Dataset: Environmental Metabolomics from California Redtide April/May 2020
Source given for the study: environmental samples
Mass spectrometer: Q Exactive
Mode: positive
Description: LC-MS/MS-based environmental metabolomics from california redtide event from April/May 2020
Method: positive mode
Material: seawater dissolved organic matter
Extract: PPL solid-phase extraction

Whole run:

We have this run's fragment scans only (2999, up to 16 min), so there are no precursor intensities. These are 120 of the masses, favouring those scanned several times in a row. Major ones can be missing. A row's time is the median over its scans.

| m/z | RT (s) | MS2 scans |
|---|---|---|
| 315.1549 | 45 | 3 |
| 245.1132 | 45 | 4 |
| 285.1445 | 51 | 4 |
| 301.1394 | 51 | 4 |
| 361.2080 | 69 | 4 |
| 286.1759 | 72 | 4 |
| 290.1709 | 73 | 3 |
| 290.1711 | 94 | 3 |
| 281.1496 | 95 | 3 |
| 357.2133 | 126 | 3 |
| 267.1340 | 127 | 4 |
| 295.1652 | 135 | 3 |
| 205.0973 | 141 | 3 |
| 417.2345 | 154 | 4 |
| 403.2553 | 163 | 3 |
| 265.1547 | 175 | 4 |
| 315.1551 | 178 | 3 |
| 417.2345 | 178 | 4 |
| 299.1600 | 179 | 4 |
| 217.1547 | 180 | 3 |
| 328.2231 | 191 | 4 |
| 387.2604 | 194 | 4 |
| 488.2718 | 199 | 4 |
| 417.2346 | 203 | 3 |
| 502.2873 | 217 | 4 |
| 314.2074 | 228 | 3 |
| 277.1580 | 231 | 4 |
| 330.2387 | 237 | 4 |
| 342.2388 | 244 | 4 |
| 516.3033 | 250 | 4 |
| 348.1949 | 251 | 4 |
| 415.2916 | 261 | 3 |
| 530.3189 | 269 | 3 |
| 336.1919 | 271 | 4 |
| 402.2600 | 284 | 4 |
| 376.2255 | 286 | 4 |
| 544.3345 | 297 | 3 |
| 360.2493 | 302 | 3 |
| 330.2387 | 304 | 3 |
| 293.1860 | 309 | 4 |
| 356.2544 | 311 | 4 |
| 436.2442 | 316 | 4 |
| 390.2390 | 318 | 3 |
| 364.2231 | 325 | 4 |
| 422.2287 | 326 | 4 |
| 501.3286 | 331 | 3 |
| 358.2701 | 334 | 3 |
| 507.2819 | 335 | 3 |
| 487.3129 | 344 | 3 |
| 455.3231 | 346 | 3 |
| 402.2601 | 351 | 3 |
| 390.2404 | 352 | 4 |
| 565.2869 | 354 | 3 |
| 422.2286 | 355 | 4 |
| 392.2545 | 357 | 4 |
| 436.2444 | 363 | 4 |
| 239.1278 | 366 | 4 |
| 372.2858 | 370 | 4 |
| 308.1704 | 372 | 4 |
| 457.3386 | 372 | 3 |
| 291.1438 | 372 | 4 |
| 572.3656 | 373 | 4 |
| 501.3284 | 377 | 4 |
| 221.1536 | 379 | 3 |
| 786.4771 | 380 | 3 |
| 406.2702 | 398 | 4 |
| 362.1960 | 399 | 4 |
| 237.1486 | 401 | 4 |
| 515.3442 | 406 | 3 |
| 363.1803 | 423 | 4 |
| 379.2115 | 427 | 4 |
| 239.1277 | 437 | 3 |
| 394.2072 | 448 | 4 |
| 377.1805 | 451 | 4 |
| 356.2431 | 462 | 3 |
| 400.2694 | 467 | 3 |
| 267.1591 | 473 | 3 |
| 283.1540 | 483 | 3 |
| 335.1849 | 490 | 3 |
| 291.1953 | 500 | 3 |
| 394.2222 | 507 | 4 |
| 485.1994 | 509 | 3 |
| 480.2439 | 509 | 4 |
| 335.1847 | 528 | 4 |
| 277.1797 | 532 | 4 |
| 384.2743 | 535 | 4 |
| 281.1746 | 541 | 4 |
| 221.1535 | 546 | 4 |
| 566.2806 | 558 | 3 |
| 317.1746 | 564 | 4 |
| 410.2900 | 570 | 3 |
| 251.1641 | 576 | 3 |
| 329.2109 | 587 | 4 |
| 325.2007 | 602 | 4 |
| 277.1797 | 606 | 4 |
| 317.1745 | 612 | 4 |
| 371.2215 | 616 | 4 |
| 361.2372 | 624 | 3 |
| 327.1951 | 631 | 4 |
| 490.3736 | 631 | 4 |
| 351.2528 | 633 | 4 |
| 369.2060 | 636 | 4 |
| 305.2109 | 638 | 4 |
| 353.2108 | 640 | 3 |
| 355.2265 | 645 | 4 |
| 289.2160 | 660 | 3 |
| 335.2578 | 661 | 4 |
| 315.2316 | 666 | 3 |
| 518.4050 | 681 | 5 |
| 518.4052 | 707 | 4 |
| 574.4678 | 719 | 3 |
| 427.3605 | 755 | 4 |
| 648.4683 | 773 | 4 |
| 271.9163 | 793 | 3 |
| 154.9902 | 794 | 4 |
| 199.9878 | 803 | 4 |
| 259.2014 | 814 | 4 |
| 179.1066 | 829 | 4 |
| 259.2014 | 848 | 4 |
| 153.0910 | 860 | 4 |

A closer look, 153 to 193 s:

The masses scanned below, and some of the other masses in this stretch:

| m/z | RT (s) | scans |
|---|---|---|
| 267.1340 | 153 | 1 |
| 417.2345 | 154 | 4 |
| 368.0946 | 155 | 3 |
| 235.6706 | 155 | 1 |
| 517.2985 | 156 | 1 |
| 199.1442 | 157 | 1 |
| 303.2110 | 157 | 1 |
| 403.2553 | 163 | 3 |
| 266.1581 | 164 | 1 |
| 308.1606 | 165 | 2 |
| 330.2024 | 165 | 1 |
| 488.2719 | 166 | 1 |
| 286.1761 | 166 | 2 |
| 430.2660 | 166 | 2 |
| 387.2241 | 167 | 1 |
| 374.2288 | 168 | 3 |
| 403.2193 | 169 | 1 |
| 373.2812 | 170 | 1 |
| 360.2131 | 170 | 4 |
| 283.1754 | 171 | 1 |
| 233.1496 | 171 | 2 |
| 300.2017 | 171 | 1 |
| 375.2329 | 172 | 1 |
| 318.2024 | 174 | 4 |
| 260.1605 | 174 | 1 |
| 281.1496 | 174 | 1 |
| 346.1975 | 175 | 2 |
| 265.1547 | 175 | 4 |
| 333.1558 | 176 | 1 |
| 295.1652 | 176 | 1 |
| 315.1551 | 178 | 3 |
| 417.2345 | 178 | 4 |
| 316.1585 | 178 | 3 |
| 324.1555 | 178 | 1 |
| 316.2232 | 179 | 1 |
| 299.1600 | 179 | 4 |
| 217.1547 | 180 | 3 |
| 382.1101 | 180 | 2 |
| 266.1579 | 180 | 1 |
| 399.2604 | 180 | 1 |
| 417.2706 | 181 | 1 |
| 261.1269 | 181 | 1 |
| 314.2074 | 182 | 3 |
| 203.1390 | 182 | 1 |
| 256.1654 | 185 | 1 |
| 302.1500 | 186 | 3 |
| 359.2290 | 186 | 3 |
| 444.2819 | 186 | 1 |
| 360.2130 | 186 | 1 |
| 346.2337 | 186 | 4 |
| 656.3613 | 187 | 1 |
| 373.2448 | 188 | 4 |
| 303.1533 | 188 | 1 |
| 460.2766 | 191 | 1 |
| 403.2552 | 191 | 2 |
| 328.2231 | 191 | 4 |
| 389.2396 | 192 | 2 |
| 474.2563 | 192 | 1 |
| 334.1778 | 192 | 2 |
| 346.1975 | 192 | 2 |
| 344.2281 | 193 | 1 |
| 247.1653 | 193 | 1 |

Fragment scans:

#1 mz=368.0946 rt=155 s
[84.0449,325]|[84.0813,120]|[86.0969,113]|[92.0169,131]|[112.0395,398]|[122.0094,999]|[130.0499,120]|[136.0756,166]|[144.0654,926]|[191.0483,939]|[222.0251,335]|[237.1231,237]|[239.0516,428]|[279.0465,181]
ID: C12H22N3O6S2+; most likely C12H21N3O6S2 as [M+H]+. No structure assigned. (p = 0.76).
Peaks:
- 279.0465 = C9H15N2O4S2+ loss of C3H7NO2
- 239.0516 = C7H15N2O3S2+
- 222.0251 = C7H12NO3S2+
- 191.0483 = C6H11N2O3S+
- 144.0654 = C6H10NO3+
- 136.0756 = C8H10NO+
- 130.0499 = C5H8NO3+
- 112.0395 = C5H6NO2+
- 92.0169 = C2H6NOS+
- 86.0969 = C5H12N+
- 84.0813 = C5H10N+
- 84.0449 = C4H6NO+

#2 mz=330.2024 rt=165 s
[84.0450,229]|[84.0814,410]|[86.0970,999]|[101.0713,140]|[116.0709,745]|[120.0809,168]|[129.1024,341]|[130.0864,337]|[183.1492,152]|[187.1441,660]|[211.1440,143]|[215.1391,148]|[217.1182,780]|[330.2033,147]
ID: Tentatively Ile-Thr-Pro, CCC(C)C(N)C(=O)NC(C(=O)N1CCCC1C(=O)O)C(C)O or a related isomer (C15H27N3O5, [M+H]+). (p = 0.52). Class: Carboxylic acids and derivatives.
Peaks:
- 330.2033 = C15H28N3O5+ (precursor)
- 217.1182 = C9H17N2O4+
- 215.1391 = C10H19N2O3+
- 211.1440 = C11H19N2O2+
- 187.1441 = C9H19N2O2+
- 183.1492 = C10H19N2O+
- 130.0864 = C6H12NO2+
- 129.1024 = C6H13N2O+
- 120.0809 = C8H10N+
- 116.0709 = C5H10NO2+
- 101.0713 = C4H9N2O+
- 86.0970 = C5H12N+
- 84.0814 = C5H10N+
- 84.0450 = C4H6NO+
Chance of each structure for C15H27N3O5 [M+H]+:
- Ile-Thr-Pro, CCC(C)C(N)C(=O)NC(C(=O)N1CCCC1C(=O)O)C(C)O: 24%
- Leu-Thr-Pro, CC(C)CC(N)C(=O)NC(C(=O)N1CCCC1C(=O)O)C(C)O: 13%
- other: 63%

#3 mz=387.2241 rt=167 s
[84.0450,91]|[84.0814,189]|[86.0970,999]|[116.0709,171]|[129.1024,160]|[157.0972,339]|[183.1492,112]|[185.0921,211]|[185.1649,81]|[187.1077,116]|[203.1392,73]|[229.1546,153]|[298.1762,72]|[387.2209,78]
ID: C17H31N4O6+; most likely C17H30N4O6 as [M+H]+. No structure assigned. (p = 0.91). Class: Polypeptides.
Peaks:
- 387.2209 = C17H31N4O6+ (precursor)
- 298.1762 = C14H24N3O4+ loss of C3H7NO2
- 229.1546 = C11H21N2O3+
- 203.1392 = C9H19N2O3+
- 187.1077 = C8H15N2O3+
- 185.1649 = C10H21N2O+
- 185.0921 = C8H13N2O3+
- 183.1492 = C10H19N2O+
- 157.0972 = C7H13N2O2+
- 129.1024 = C6H13N2O+
- 116.0709 = C5H10NO2+
- 86.0970 = C5H12N+
- 84.0814 = C5H10N+
- 84.0450 = C4H6NO+

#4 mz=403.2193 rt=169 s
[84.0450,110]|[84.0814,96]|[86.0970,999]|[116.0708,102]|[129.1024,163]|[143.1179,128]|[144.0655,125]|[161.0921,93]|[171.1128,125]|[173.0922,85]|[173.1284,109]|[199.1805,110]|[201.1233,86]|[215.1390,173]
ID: C17H31N4O7+; most likely C17H30N4O7 as [M+H]+. No structure assigned. (p = 0.79).
Peaks:
- 215.1390 = C10H19N2O3+
- 201.1233 = C9H17N2O3+
- 199.1805 = C11H23N2O+
- 173.1284 = C8H17N2O2+
- 173.0922 = C7H13N2O3+
- 171.1128 = C8H15N2O2+
- 161.0921 = C6H13N2O3+
- 144.0655 = C6H10NO3+
- 143.1179 = C7H15N2O+
- 129.1024 = C6H13N2O+
- 116.0708 = C5H10NO2+
- 86.0970 = C5H12N+
- 84.0814 = C5H10N+
- 84.0450 = C4H6NO+

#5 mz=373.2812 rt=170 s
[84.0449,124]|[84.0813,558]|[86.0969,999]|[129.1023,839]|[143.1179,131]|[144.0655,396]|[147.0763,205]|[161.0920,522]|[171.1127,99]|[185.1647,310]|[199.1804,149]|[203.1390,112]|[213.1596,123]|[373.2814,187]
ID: Tentatively Leu-Lys-Leu, CC(C)CC(N)C(=O)NC(CCCCN)C(=O)NC(CC(C)C)C(=O)O or a related isomer (C18H36N4O4, [M+H]+). (p = 0.51).
Peaks:
- 373.2814 = C18H37N4O4+ (precursor)
- 213.1596 = C11H21N2O2+
- 203.1390 = C9H19N2O3+
- 199.1804 = C11H23N2O+
- 185.1647 = C10H21N2O+
- 171.1127 = C8H15N2O2+
- 161.0920 = C6H13N2O3+
- 147.0763 = C5H11N2O3+
- 144.0655 = C6H10NO3+
- 143.1179 = C7H15N2O+
- 129.1023 = C6H13N2O+
- 86.0969 = C5H12N+
- 84.0813 = C5H10N+
- 84.0449 = C4H6NO+

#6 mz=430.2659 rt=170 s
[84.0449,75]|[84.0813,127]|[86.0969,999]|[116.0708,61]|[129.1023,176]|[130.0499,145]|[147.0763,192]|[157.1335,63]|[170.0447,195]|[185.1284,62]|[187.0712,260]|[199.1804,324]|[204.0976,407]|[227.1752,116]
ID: C19H36N5O6+; most likely C19H35N5O6 as [M+H]+. No structure assigned. (p = 0.94).
Peaks:
- 227.1752 = C12H23N2O2+
- 204.0976 = C7H14N3O4+
- 199.1804 = C11H23N2O+
- 187.0712 = C7H11N2O4+
- 185.1284 = C9H17N2O2+
- 170.0447 = C7H8NO4+
- 157.1335 = C8H17N2O+
- 147.0763 = C5H11N2O3+
- 130.0499 = C5H8NO3+
- 129.1023 = C6H13N2O+
- 116.0708 = C5H10NO2+
- 86.0969 = C5H12N+
- 84.0813 = C5H10N+
- 84.0449 = C4H6NO+

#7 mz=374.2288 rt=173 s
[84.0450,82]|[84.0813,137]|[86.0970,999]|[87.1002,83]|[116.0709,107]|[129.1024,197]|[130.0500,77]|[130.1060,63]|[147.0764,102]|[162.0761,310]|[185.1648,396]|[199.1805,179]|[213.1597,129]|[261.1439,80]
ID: Level 3: related to the [M+H]+ ion of Leu-Glu, CC(C)CC(N)C(=O)NC(CCC(=O)O)C(=O)O, with +C6H11NO (+113.0841 Da). That gives C17H31N3O6 ([M+H]+). The link is tentative.
Peaks:
- 261.1439 = C11H21N2O5+
- 213.1597 = C11H21N2O2+
- 199.1805 = C11H23N2O+
- 185.1648 = C10H21N2O+
- 162.0761 = C6H12NO4+
- 147.0764 = C5H11N2O3+
- 130.0500 = C5H8NO3+
- 129.1024 = C6H13N2O+
- 116.0709 = C5H10NO2+
- 86.0970 = C5H12N+
- 84.0813 = C5H10N+
- 84.0450 = C4H6NO+

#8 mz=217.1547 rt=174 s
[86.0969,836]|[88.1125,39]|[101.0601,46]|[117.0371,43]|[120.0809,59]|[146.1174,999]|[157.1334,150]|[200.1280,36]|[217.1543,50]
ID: C10H21N2O3+; most likely C10H20N2O3 as [M+H]+. No structure assigned. (p = 0.98). Class: Carboxylic acids and derivatives.
Peaks:
- 217.1543 = C10H21N2O3+ (precursor)
- 157.1334 = C8H17N2O+ loss of C2H4O2
- 146.1174 = C7H16NO2+ loss of C3H5NO
- 120.0809 = C8H10N+
- 101.0601 = C5H9O2+
- 86.0969 = C5H12N+

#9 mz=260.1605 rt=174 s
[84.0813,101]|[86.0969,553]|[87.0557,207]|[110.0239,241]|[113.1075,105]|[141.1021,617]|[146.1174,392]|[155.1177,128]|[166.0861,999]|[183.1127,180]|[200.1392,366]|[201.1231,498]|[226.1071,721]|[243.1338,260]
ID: C11H22N3O4+; most likely C11H21N3O4 as [M+H]+. No structure assigned. (p = 0.98). Class: Carboxylic acids and derivatives.
Peaks:
- 243.1338 = C11H19N2O4+ loss of NH3
- 201.1231 = C9H17N2O3+ loss of C2H5NO
- 200.1392 = C9H18N3O2+ loss of C2H4O2
- 183.1127 = C9H15N2O2+ loss of C2H7NO2
- 166.0861 = C9H12NO2+
- 155.1177 = C8H15N2O+
- 146.1174 = C7H16NO2+
- 141.1021 = C7H13N2O+
- 113.1075 = C6H13N2+
- 110.0239 = C5H4NO2+
- 87.0557 = C3H7N2O+
- 86.0969 = C5H12N+
- 84.0813 = C5H10N+
Chance of each structure for C11H21N3O4 [M+H]+:
- CCC(C)C(NC(=O)C(N)CC(N)=O)C(=O)OC (in silico): 10%
- other: 90%

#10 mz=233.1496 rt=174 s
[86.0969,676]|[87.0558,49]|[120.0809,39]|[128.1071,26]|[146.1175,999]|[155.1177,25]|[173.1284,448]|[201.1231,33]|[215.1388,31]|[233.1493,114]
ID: C10H21N2O4+; most likely C10H20N2O4 as [M+H]+. No structure assigned. (p = 0.97). Class: Carboxylic acids and derivatives.
Peaks:
- 233.1493 = C10H21N2O4+ (precursor)
- 173.1284 = C8H17N2O2+ loss of C2H4O2
- 146.1175 = C7H16NO2+ loss of C3H5NO2
- 87.0558 = C3H7N2O+
- 86.0969 = C5H12N+
Chance of each structure for C10H20N2O4 [M+H]+:
- CCC(C)C(NC(=O)C(N)CO)C(=O)OC (in silico): 12%
- other: 88%

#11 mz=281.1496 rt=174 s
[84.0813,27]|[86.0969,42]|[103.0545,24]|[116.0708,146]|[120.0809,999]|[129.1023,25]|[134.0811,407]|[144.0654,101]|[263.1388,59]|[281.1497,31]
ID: C14H21N2O4+; most likely C14H20N2O4 as [M+H]+. No structure assigned. (p = 0.99). Class: Carboxylic acids and derivatives.
Peaks:
- 281.1497 = C14H21N2O4+ (precursor)
- 263.1388 = C14H19N2O3+ loss of H2O
- 144.0654 = C6H10NO3+
- 134.0811 = C5H12NO3+
- 120.0809 = C8H10N+
- 116.0708 = C5H10NO2+
- 86.0969 = C5H12N+
Chance of each structure for C14H20N2O4 [M+H]+:
- COC(=O)C(NC(=O)C(N)Cc1ccccc1)C(C)O (in silico): 21%
- other: 79%

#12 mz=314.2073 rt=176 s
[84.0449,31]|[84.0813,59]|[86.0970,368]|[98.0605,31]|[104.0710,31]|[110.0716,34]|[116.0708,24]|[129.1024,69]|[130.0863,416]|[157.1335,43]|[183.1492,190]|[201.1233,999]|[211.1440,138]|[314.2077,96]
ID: C15H28N3O4+; most likely C15H27N3O4 as [M+H]+. No structure assigned. (p = 0.97).
Peaks:
- 314.2077 = C15H28N3O4+ (precursor)
- 211.1440 = C11H19N2O2+
- 201.1233 = C9H17N2O3+
- 183.1492 = C10H19N2O+
- 157.1335 = C8H17N2O+
- 130.0863 = C6H12NO2+
- 129.1024 = C6H13N2O+
- 86.0970 = C5H12N+
- 84.0813 = C5H10N+

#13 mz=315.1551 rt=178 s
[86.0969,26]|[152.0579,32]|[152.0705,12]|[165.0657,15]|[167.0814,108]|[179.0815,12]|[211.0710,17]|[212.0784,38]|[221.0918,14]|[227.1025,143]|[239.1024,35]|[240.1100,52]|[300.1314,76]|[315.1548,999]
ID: Best ion formula, uncertain: C14H23N2O6+. (p = 0.58).
Peaks:
- 315.1548 = C14H23N2O6+ (precursor)
- 300.1314 = C13H20N2O6+•
- 240.1100 = C11H16N2O4+•
- 239.1024 = C11H15N2O4+ loss of C3H8O2
- 227.1025 = C10H15N2O4+ loss of C4H8O2
- 221.0918 = C11H13N2O3+
- 211.0710 = C9H11N2O4+
- 179.0815 = C9H11N2O2+
- 167.0814 = C8H11N2O2+
- 165.0657 = C8H9N2O2+
- 152.0705 = C8H10NO2+
- 152.0579 = C7H8N2O2+•
- 86.0969 = C5H12N+

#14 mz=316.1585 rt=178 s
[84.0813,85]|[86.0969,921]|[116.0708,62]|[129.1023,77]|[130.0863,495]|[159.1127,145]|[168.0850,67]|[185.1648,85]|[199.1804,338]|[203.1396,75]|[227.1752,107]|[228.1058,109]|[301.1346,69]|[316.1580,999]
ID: Fragments with one fitting formula: 159.1127 C7H15N2O2+, 130.0863 C6H12NO2+, 129.1023 C6H13N2O+, 116.0708 C5H10NO2+, 86.0969 C5H12N+, 84.0813 C5H10N+. Often a marker: 86.0969 (leucine or isoleucine immonium); isomers are possible. No confident formula. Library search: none.

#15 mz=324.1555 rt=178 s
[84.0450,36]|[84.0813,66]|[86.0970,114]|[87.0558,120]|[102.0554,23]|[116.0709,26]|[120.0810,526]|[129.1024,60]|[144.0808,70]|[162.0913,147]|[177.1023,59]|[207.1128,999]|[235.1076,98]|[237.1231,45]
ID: Tentatively Ser-Phe-Ala, CC(NC(=O)C(Cc1ccccc1)NC(=O)C(N)CO)C(=O)O or a related isomer (C15H21N3O5, [M+H]+). (p = 0.52). Class: Polypeptides.
Peaks:
- 237.1231 = C12H17N2O3+ loss of C3H5NO2
- 235.1076 = C12H15N2O3+ loss of C3H7NO2
- 207.1128 = C11H15N2O2+
- 177.1023 = C10H13N2O+
- 162.0913 = C10H12NO+
- 144.0808 = C10H10N+
- 129.1024 = C6H13N2O+
- 120.0810 = C8H10N+
- 87.0558 = C3H7N2O+
- 86.0970 = C5H12N+
- 84.0813 = C5H10N+
Chance of each structure for C15H21N3O5 [M+H]+:
- Ser-Phe-Ala, CC(NC(=O)C(Cc1ccccc1)NC(=O)C(N)CO)C(=O)O: 38%
- other: 62%

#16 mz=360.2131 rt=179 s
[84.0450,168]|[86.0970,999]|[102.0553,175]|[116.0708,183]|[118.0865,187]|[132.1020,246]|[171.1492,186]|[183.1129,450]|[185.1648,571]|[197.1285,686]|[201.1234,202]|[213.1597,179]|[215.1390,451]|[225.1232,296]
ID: C16H30N3O6+; most likely C16H29N3O6 as [M+H]+. No structure assigned. (p = 0.83).
Peaks:
- 225.1232 = C11H17N2O3+
- 215.1390 = C10H19N2O3+
- 213.1597 = C11H21N2O2+
- 201.1234 = C9H17N2O3+
- 197.1285 = C10H17N2O2+
- 185.1648 = C10H21N2O+
- 183.1129 = C9H15N2O2+
- 171.1492 = C9H19N2O+
- 132.1020 = C6H14NO2+
- 118.0865 = C5H12NO2+
- 116.0708 = C5H10NO2+
- 102.0553 = C4H8NO2+
- 86.0970 = C5H12N+
- 84.0450 = C4H6NO+
Chance of each structure for C16H29N3O6 [M+H]+:
- Leu-Glu-Val, CC(C)CC(N)C(=O)NC(CCC(=O)O)C(=O)NC(C(=O)O)C(C)C: 14%
- Ile-Glu-Val, CCC(C)C(N)C(=O)NC(CCC(=O)O)C(=O)NC(C(=O)O)C(C)C: 10%
- Glu-Leu-Val, CC(C)CC(NC(=O)C(N)CCC(=O)O)C(=O)NC(C(=O)O)C(C)C: 6%
- CC(=O)NC(CO)C(=O)NC(CC(C)C)C(=O)NC(C(=O)O)C(C)C: 5%
- Glu-Ile-Val, CCC(C)C(NC(=O)C(N)CCC(=O)O)C(=O)NC(C(=O)O)C(C)C: 5%
- other: 60%

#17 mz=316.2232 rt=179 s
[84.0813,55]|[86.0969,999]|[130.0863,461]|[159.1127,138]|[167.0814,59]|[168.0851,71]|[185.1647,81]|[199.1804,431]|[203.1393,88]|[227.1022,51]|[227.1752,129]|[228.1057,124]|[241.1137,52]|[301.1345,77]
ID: Best ion formula, uncertain: C15H30N3O4+. (p = 0.62).
Peaks:
- 227.1752 = C12H23N2O2+ loss of C3H7NO2
- 203.1393 = C9H19N2O3+
- 199.1804 = C11H23N2O+
- 185.1647 = C10H21N2O+
- 167.0814 = C8H11N2O2+
- 159.1127 = C7H15N2O2+
- 130.0863 = C6H12NO2+
- 86.0969 = C5H12N+
- 84.0813 = C5H10N+
Chance of each structure for C15H29N3O4 [M+H]+:
- Leu-Leu-Ala, CC(C)CC(N)C(=O)NC(CC(C)C)C(=O)NC(C)C(=O)O: 14%
- Ile-Ala-Ile, CCC(C)C(N)C(=O)NC(C)C(=O)NC(C(=O)O)C(C)CC: 10%
- Ile-Leu-Ala, CCC(C)C(N)C(=O)NC(CC(C)C)C(=O)NC(C)C(=O)O: 7%
- Ile-Ile-Ala, CCC(C)C(N)C(=O)NC(C(=O)NC(C)C(=O)O)C(C)CC: 7%
- other: 62%

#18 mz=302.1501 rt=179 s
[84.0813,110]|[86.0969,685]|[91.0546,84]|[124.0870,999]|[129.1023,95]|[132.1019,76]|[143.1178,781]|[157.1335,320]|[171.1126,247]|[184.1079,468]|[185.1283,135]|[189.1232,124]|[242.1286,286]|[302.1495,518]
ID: Best ion formula, uncertain: C16H20N3O3+. The call may need more than this one scan. (p = 0.71).
Peaks:
- 302.1495 = C16H20N3O3+ (precursor)
- 242.1286 = C14H16N3O+ loss of C2H4O2
- 184.1079 = C8H14N3O2+
- 171.1126 = C8H15N2O2+
- 143.1178 = C7H15N2O+
- 132.1019 = C6H14NO2+
- 129.1023 = C6H13N2O+
- 124.0870 = C6H10N3+
- 91.0546 = C7H7+
- 86.0969 = C5H12N+
- 84.0813 = C5H10N+
Chance of each structure for C16H19N3O3 [M+H]+:
- prolyltryptophan, O=C(O)C(Cc1c[nH]c2ccccc12)NC(=O)C1CCCN1: 45%
- other: 55%

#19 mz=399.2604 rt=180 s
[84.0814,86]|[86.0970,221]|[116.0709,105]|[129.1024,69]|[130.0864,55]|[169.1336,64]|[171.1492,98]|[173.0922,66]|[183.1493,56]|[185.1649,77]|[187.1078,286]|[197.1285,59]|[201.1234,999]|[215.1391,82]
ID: C19H35N4O5+; most likely C19H34N4O5 as [M+H]+. No structure assigned. (p = 0.93). Class: Polypeptides.
Peaks:
- 215.1391 = C10H19N2O3+
- 201.1234 = C9H17N2O3+
- 197.1285 = C10H17N2O2+
- 187.1078 = C8H15N2O3+
- 185.1649 = C10H21N2O+
- 183.1493 = C10H19N2O+
- 173.0922 = C7H13N2O3+
- 171.1492 = C9H19N2O+
- 169.1336 = C9H17N2O+
- 130.0864 = C6H12NO2+
- 129.1024 = C6H13N2O+
- 116.0709 = C5H10NO2+
- 86.0970 = C5H12N+
- 84.0814 = C5H10N+

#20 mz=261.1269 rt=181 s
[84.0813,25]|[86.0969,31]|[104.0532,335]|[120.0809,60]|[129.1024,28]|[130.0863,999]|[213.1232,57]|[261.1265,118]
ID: C11H21N2O3S+; most likely C11H20N2O3S as [M+H]+. No structure assigned. (p = 0.90). Class: Carboxylic acids and derivatives.
Peaks:
- 261.1265 = C11H21N2O3S+ (precursor)
- 213.1232 = C10H17N2O3+ loss of CH4S
- 130.0863 = C6H12NO2+
- 120.0809 = C8H10N+
- 104.0532 = C4H10NS+

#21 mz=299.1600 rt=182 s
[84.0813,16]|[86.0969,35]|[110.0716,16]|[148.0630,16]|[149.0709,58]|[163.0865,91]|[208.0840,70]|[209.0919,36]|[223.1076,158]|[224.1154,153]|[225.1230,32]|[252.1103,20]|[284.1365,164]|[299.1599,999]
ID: Best ion formula, uncertain: C14H23N2O5+. Another ion of the same compound would help confirm this. (p = 0.88).
Peaks:
- 299.1599 = C14H23N2O5+ (precursor)
- 284.1365 = C13H20N2O5+•
- 252.1103 = C12H16N2O4+•
- 225.1230 = C11H17N2O3+ loss of C3H6O2
- 224.1154 = C11H16N2O3+•
- 223.1076 = C11H15N2O3+ loss of C3H8O2
- 209.0919 = C10H13N2O3+ loss of C4H10O2
- 208.0840 = C10H12N2O3+•
- 163.0865 = C9H11N2O+
- 149.0709 = C8H9N2O+
- 86.0969 = C5H12N+
- 84.0813 = C5H10N+

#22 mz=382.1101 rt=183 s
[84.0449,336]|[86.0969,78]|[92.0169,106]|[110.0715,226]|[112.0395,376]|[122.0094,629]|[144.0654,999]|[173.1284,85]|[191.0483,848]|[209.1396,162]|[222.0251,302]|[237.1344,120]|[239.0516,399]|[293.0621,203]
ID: C13H24N3O6S2+; most likely C13H23N3O6S2 as [M+H]+. No structure assigned. (p = 0.96). Class: Carboxylic acids and derivatives.
Peaks:
- 293.0621 = C10H17N2O4S2+ loss of C3H7NO2
- 239.0516 = C7H15N2O3S2+
- 237.1344 = C10H21O6+
- 222.0251 = C7H12NO3S2+
- 209.1396 = C9H21O5+
- 191.0483 = C6H11N2O3S+
- 173.1284 = C8H17N2O2+
- 144.0654 = C6H10NO3+
- 112.0395 = C5H6NO2+
- 110.0715 = C5H8N3+
- 92.0169 = C2H6NOS+
- 86.0969 = C5H12N+
- 84.0449 = C4H6NO+

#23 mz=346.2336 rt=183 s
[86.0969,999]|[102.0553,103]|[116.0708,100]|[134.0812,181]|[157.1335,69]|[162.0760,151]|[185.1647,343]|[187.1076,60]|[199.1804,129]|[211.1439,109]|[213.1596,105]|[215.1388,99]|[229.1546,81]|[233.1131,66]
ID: C16H32N3O5+; most likely C16H31N3O5 as [M+H]+. No structure assigned. (p = 0.99). Class: Polypeptides.
Peaks:
- 233.1131 = C9H17N2O5+
- 229.1546 = C11H21N2O3+
- 215.1388 = C10H19N2O3+
- 213.1596 = C11H21N2O2+
- 211.1439 = C11H19N2O2+
- 199.1804 = C11H23N2O+
- 187.1076 = C8H15N2O3+
- 185.1647 = C10H21N2O+
- 162.0760 = C6H12NO4+
- 157.1335 = C8H17N2O+
- 134.0812 = C5H12NO3+
- 116.0708 = C5H10NO2+
- 102.0553 = C4H8NO2+
- 86.0969 = C5H12N+

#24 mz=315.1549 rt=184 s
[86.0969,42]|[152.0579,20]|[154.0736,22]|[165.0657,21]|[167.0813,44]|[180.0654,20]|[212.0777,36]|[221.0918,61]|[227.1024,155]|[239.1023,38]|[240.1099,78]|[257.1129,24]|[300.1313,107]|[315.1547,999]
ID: Best ion formula, uncertain: C14H23N2O6+. (p = 0.58).
Peaks:
- 315.1547 = C14H23N2O6+ (precursor)
- 300.1313 = C13H20N2O6+•
- 257.1129 = C11H17N2O5+ loss of C3H6O
- 240.1099 = C11H16N2O4+•
- 239.1023 = C11H15N2O4+ loss of C3H8O2
- 227.1024 = C10H15N2O4+ loss of C4H8O2
- 221.0918 = C11H13N2O3+
- 180.0654 = C9H10NO3+
- 167.0813 = C8H11N2O2+
- 165.0657 = C8H9N2O2+
- 154.0736 = C7H10N2O2+•
- 152.0579 = C7H8N2O2+•
- 86.0969 = C5H12N+

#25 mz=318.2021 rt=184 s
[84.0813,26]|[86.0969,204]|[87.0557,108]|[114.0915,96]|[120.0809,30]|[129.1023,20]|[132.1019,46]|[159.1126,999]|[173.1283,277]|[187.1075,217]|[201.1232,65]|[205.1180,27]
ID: C14H28N3O5+; most likely C14H27N3O5 as [M+H]+. No structure assigned. (p = 0.97). Class: Carboxylic acids and derivatives.
Peaks:
- 201.1232 = C9H17N2O3+
- 187.1075 = C8H15N2O3+
- 173.1283 = C8H17N2O2+
- 159.1126 = C7H15N2O2+
- 132.1019 = C6H14NO2+
- 114.0915 = C6H12NO+
- 87.0557 = C3H7N2O+
- 86.0969 = C5H12N+
Chance of each structure for C14H27N3O5 [M+H]+:
- Ser-Val-Leu, CC(C)CC(NC(=O)C(NC(=O)C(N)CO)C(C)C)C(=O)O: 25%
- Ser-Val-Ile, CCC(C)C(NC(=O)C(NC(=O)C(N)CO)C(C)C)C(=O)O: 12%
- other: 63%

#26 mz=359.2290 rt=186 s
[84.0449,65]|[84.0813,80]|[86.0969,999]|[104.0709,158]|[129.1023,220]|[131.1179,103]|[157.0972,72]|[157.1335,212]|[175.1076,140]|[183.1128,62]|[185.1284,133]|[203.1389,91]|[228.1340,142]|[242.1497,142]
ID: C16H31N4O5+; most likely C16H30N4O5 as [M+H]+. No structure assigned. (p = 0.87).
Peaks:
- 242.1497 = C11H20N3O3+
- 228.1340 = C10H18N3O3+
- 203.1389 = C9H19N2O3+
- 185.1284 = C9H17N2O2+
- 183.1128 = C9H15N2O2+
- 175.1076 = C7H15N2O3+
- 157.1335 = C8H17N2O+
- 157.0972 = C7H13N2O2+
- 131.1179 = C6H15N2O+
- 129.1023 = C6H13N2O+
- 104.0709 = C4H10NO2+
- 86.0969 = C5H12N+
- 84.0813 = C5H10N+
- 84.0449 = C4H6NO+

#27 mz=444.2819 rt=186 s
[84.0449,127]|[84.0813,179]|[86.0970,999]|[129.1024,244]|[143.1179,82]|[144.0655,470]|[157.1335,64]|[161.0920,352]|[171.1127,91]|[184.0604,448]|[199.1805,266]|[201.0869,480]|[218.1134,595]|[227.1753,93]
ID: Best ion formula, uncertain: C20H38N5O6+. (p = 0.65).
Peaks:
- 227.1753 = C12H23N2O2+
- 218.1134 = C8H16N3O4+
- 201.0869 = C8H13N2O4+
- 199.1805 = C11H23N2O+
- 184.0604 = C8H10NO4+
- 171.1127 = C8H15N2O2+
- 161.0920 = C6H13N2O3+
- 157.1335 = C8H17N2O+
- 144.0655 = C6H10NO3+
- 143.1179 = C7H15N2O+
- 129.1024 = C6H13N2O+
- 86.0970 = C5H12N+
- 84.0813 = C5H10N+
- 84.0449 = C4H6NO+

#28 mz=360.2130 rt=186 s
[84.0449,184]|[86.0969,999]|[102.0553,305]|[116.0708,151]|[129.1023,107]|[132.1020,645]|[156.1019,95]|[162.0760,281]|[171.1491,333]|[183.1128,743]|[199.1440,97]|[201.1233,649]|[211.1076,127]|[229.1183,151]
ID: Tentatively Glu-Leu-Val, CC(C)CC(NC(=O)C(N)CCC(=O)O)C(=O)NC(C(=O)O)C(C)C or a related isomer (C16H29N3O6, [M+H]+). (p = 0.50).
Peaks:
- 229.1183 = C10H17N2O4+
- 211.1076 = C10H15N2O3+
- 201.1233 = C9H17N2O3+
- 199.1440 = C10H19N2O2+
- 183.1128 = C9H15N2O2+
- 171.1491 = C9H19N2O+
- 162.0760 = C6H12NO4+
- 156.1019 = C8H14NO2+
- 132.1020 = C6H14NO2+
- 129.1023 = C6H13N2O+
- 116.0708 = C5H10NO2+
- 102.0553 = C4H8NO2+
- 86.0969 = C5H12N+
- 84.0449 = C4H6NO+

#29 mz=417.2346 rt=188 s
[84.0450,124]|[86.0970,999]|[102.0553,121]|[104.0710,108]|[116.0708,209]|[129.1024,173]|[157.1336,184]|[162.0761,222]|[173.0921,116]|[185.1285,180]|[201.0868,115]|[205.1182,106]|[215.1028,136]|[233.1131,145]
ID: C18H33N4O7+; most likely C18H32N4O7 as [M+H]+. No structure assigned. (p = 0.76).
Peaks:
- 233.1131 = C9H17N2O5+
- 215.1028 = C9H15N2O4+
- 205.1182 = C8H17N2O4+
- 201.0868 = C8H13N2O4+
- 185.1285 = C9H17N2O2+
- 173.0921 = C7H13N2O3+
- 162.0761 = C6H12NO4+
- 157.1336 = C8H17N2O+
- 129.1024 = C6H13N2O+
- 116.0708 = C5H10NO2+
- 104.0710 = C4H10NO2+
- 102.0553 = C4H8NO2+
- 86.0970 = C5H12N+
- 84.0450 = C4H6NO+

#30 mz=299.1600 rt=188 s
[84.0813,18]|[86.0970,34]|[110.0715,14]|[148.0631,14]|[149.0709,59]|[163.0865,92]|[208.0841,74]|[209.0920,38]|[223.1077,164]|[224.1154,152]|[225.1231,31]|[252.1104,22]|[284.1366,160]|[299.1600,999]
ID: Best ion formula, uncertain: C14H23N2O5+. Another ion of the same compound would help confirm this. (p = 0.84).
Peaks:
- 299.1600 = C14H23N2O5+ (precursor)
- 284.1366 = C13H20N2O5+•
- 252.1104 = C12H16N2O4+•
- 225.1231 = C11H17N2O3+ loss of C3H6O2
- 224.1154 = C11H16N2O3+•
- 223.1077 = C11H15N2O3+ loss of C3H8O2
- 209.0920 = C10H13N2O3+ loss of C4H10O2
- 208.0841 = C10H12N2O3+•
- 163.0865 = C9H11N2O+
- 149.0709 = C8H9N2O+
- 86.0970 = C5H12N+
- 84.0813 = C5H10N+

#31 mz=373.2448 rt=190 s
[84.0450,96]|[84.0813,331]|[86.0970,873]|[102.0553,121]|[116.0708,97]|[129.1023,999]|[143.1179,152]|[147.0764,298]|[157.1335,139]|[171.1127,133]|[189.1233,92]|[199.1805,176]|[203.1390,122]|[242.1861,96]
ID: C17H33N4O5+; most likely C17H32N4O5 as [M+H]+. No structure assigned. (p = 0.88).
Peaks:
- 242.1861 = C12H24N3O2+
- 203.1390 = C9H19N2O3+
- 199.1805 = C11H23N2O+
- 189.1233 = C8H17N2O3+
- 171.1127 = C8H15N2O2+
- 157.1335 = C8H17N2O+
- 147.0764 = C5H11N2O3+
- 143.1179 = C7H15N2O+
- 129.1023 = C6H13N2O+
- 116.0708 = C5H10NO2+
- 102.0553 = C4H8NO2+
- 86.0970 = C5H12N+
- 84.0813 = C5H10N+
- 84.0450 = C4H6NO+

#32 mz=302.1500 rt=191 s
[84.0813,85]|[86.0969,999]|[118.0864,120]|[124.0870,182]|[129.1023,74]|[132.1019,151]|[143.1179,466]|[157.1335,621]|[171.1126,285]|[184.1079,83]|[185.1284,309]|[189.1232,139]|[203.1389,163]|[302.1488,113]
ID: Best ion formula, uncertain: C16H20N3O3+. The call may need more than this one scan. (p = 0.67).
Peaks:
- 302.1488 = C16H20N3O3+ (precursor)
- 184.1079 = C8H14N3O2+
- 171.1126 = C8H15N2O2+
- 143.1179 = C7H15N2O+
- 132.1019 = C6H14NO2+
- 129.1023 = C6H13N2O+
- 124.0870 = C6H10N3+
- 118.0864 = C5H12NO2+
- 86.0969 = C5H12N+
- 84.0813 = C5H10N+
Chance of each structure for C16H19N3O3 [M+H]+:
- prolyltryptophan, O=C(O)C(Cc1c[nH]c2ccccc12)NC(=O)C1CCCN1: 45%
- other: 55%

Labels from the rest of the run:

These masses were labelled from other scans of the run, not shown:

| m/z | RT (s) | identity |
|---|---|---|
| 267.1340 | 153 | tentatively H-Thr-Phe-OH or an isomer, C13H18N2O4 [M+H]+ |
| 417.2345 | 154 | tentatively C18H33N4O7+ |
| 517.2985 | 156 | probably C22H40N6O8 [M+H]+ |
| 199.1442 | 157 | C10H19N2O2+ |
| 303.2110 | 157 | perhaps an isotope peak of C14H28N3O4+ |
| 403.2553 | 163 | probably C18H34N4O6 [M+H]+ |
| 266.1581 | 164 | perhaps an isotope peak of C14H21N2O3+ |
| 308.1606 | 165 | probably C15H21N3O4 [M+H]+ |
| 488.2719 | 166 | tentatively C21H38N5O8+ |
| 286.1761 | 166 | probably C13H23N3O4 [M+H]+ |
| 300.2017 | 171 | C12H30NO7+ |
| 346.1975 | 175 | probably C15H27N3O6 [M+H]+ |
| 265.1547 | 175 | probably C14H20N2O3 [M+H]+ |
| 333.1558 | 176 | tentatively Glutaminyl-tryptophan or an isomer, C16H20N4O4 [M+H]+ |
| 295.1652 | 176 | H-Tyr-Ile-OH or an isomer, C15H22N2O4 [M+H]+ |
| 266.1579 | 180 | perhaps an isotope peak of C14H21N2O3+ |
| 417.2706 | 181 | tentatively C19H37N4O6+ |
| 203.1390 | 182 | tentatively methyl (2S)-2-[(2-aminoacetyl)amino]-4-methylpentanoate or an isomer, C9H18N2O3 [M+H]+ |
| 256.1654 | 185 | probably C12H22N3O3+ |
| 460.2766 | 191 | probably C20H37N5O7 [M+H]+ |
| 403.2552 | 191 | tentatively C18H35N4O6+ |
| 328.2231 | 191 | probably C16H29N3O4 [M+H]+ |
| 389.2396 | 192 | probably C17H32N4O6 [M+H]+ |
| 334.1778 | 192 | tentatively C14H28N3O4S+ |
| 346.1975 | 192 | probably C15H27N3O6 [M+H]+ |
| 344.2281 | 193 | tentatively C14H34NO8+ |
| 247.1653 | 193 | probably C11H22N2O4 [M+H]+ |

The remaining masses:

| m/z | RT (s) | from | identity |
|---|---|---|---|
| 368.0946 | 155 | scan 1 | probably C12H21N3O6S2 [M+H]+ |
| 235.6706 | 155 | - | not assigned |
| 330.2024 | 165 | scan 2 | tentatively Ile-Thr-Pro or an isomer, C15H27N3O5 [M+H]+ |
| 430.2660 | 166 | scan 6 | probably C19H35N5O6 [M+H]+ |
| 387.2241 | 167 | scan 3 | probably C17H30N4O6 [M+H]+ |
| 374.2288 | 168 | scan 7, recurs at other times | probably C17H31N3O6 [M+H]+ (perhaps background, or a peak's tail) |
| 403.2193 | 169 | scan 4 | probably C17H30N4O7 [M+H]+ |
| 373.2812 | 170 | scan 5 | tentatively Leu-Lys-Leu or an isomer, C18H36N4O4 [M+H]+ |
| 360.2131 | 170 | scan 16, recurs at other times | probably C16H29N3O6 [M+H]+ (perhaps background, or a peak's tail) |
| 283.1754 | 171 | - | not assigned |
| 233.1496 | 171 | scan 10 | probably C10H20N2O4 [M+H]+ |
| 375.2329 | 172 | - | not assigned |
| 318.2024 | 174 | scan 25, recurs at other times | probably C14H27N3O5 [M+H]+ (perhaps background, or a peak's tail) |
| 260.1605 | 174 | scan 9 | probably C11H21N3O4 [M+H]+ |
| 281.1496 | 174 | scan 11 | probably C14H20N2O4 [M+H]+ |
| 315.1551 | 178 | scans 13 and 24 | tentatively C14H23N2O6+ |
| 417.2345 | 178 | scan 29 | probably C18H32N4O7 [M+H]+ |
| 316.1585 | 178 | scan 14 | not assigned |
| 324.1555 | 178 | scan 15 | tentatively Ser-Phe-Ala or an isomer, C15H21N3O5 [M+H]+ |
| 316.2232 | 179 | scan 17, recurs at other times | tentatively C15H30N3O4+ (perhaps background, or a peak's tail) |
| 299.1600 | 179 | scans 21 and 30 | tentatively C14H23N2O5+ |
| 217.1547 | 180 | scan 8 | probably C10H20N2O3 [M+H]+ |
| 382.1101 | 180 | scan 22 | probably C13H23N3O6S2 [M+H]+ |
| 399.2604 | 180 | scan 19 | probably C19H34N4O5 [M+H]+ |
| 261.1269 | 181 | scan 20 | probably C11H20N2O3S [M+H]+ |
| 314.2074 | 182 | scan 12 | probably C15H27N3O4 [M+H]+ |
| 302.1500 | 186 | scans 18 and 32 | tentatively C16H20N3O3+ |
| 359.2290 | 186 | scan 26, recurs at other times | probably C16H30N4O5 [M+H]+ (perhaps background, or a peak's tail) |
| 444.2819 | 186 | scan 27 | tentatively C20H38N5O6+ |
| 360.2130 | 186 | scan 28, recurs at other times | tentatively Glu-Leu-Val or an isomer, C16H29N3O6 [M+H]+ (perhaps background, or a peak's tail) |
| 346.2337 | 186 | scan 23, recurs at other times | probably C16H31N3O5 [M+H]+ (perhaps background, or a peak's tail) |
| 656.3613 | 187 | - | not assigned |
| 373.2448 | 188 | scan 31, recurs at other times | probably C17H32N4O5 [M+H]+ (perhaps background, or a peak's tail) |
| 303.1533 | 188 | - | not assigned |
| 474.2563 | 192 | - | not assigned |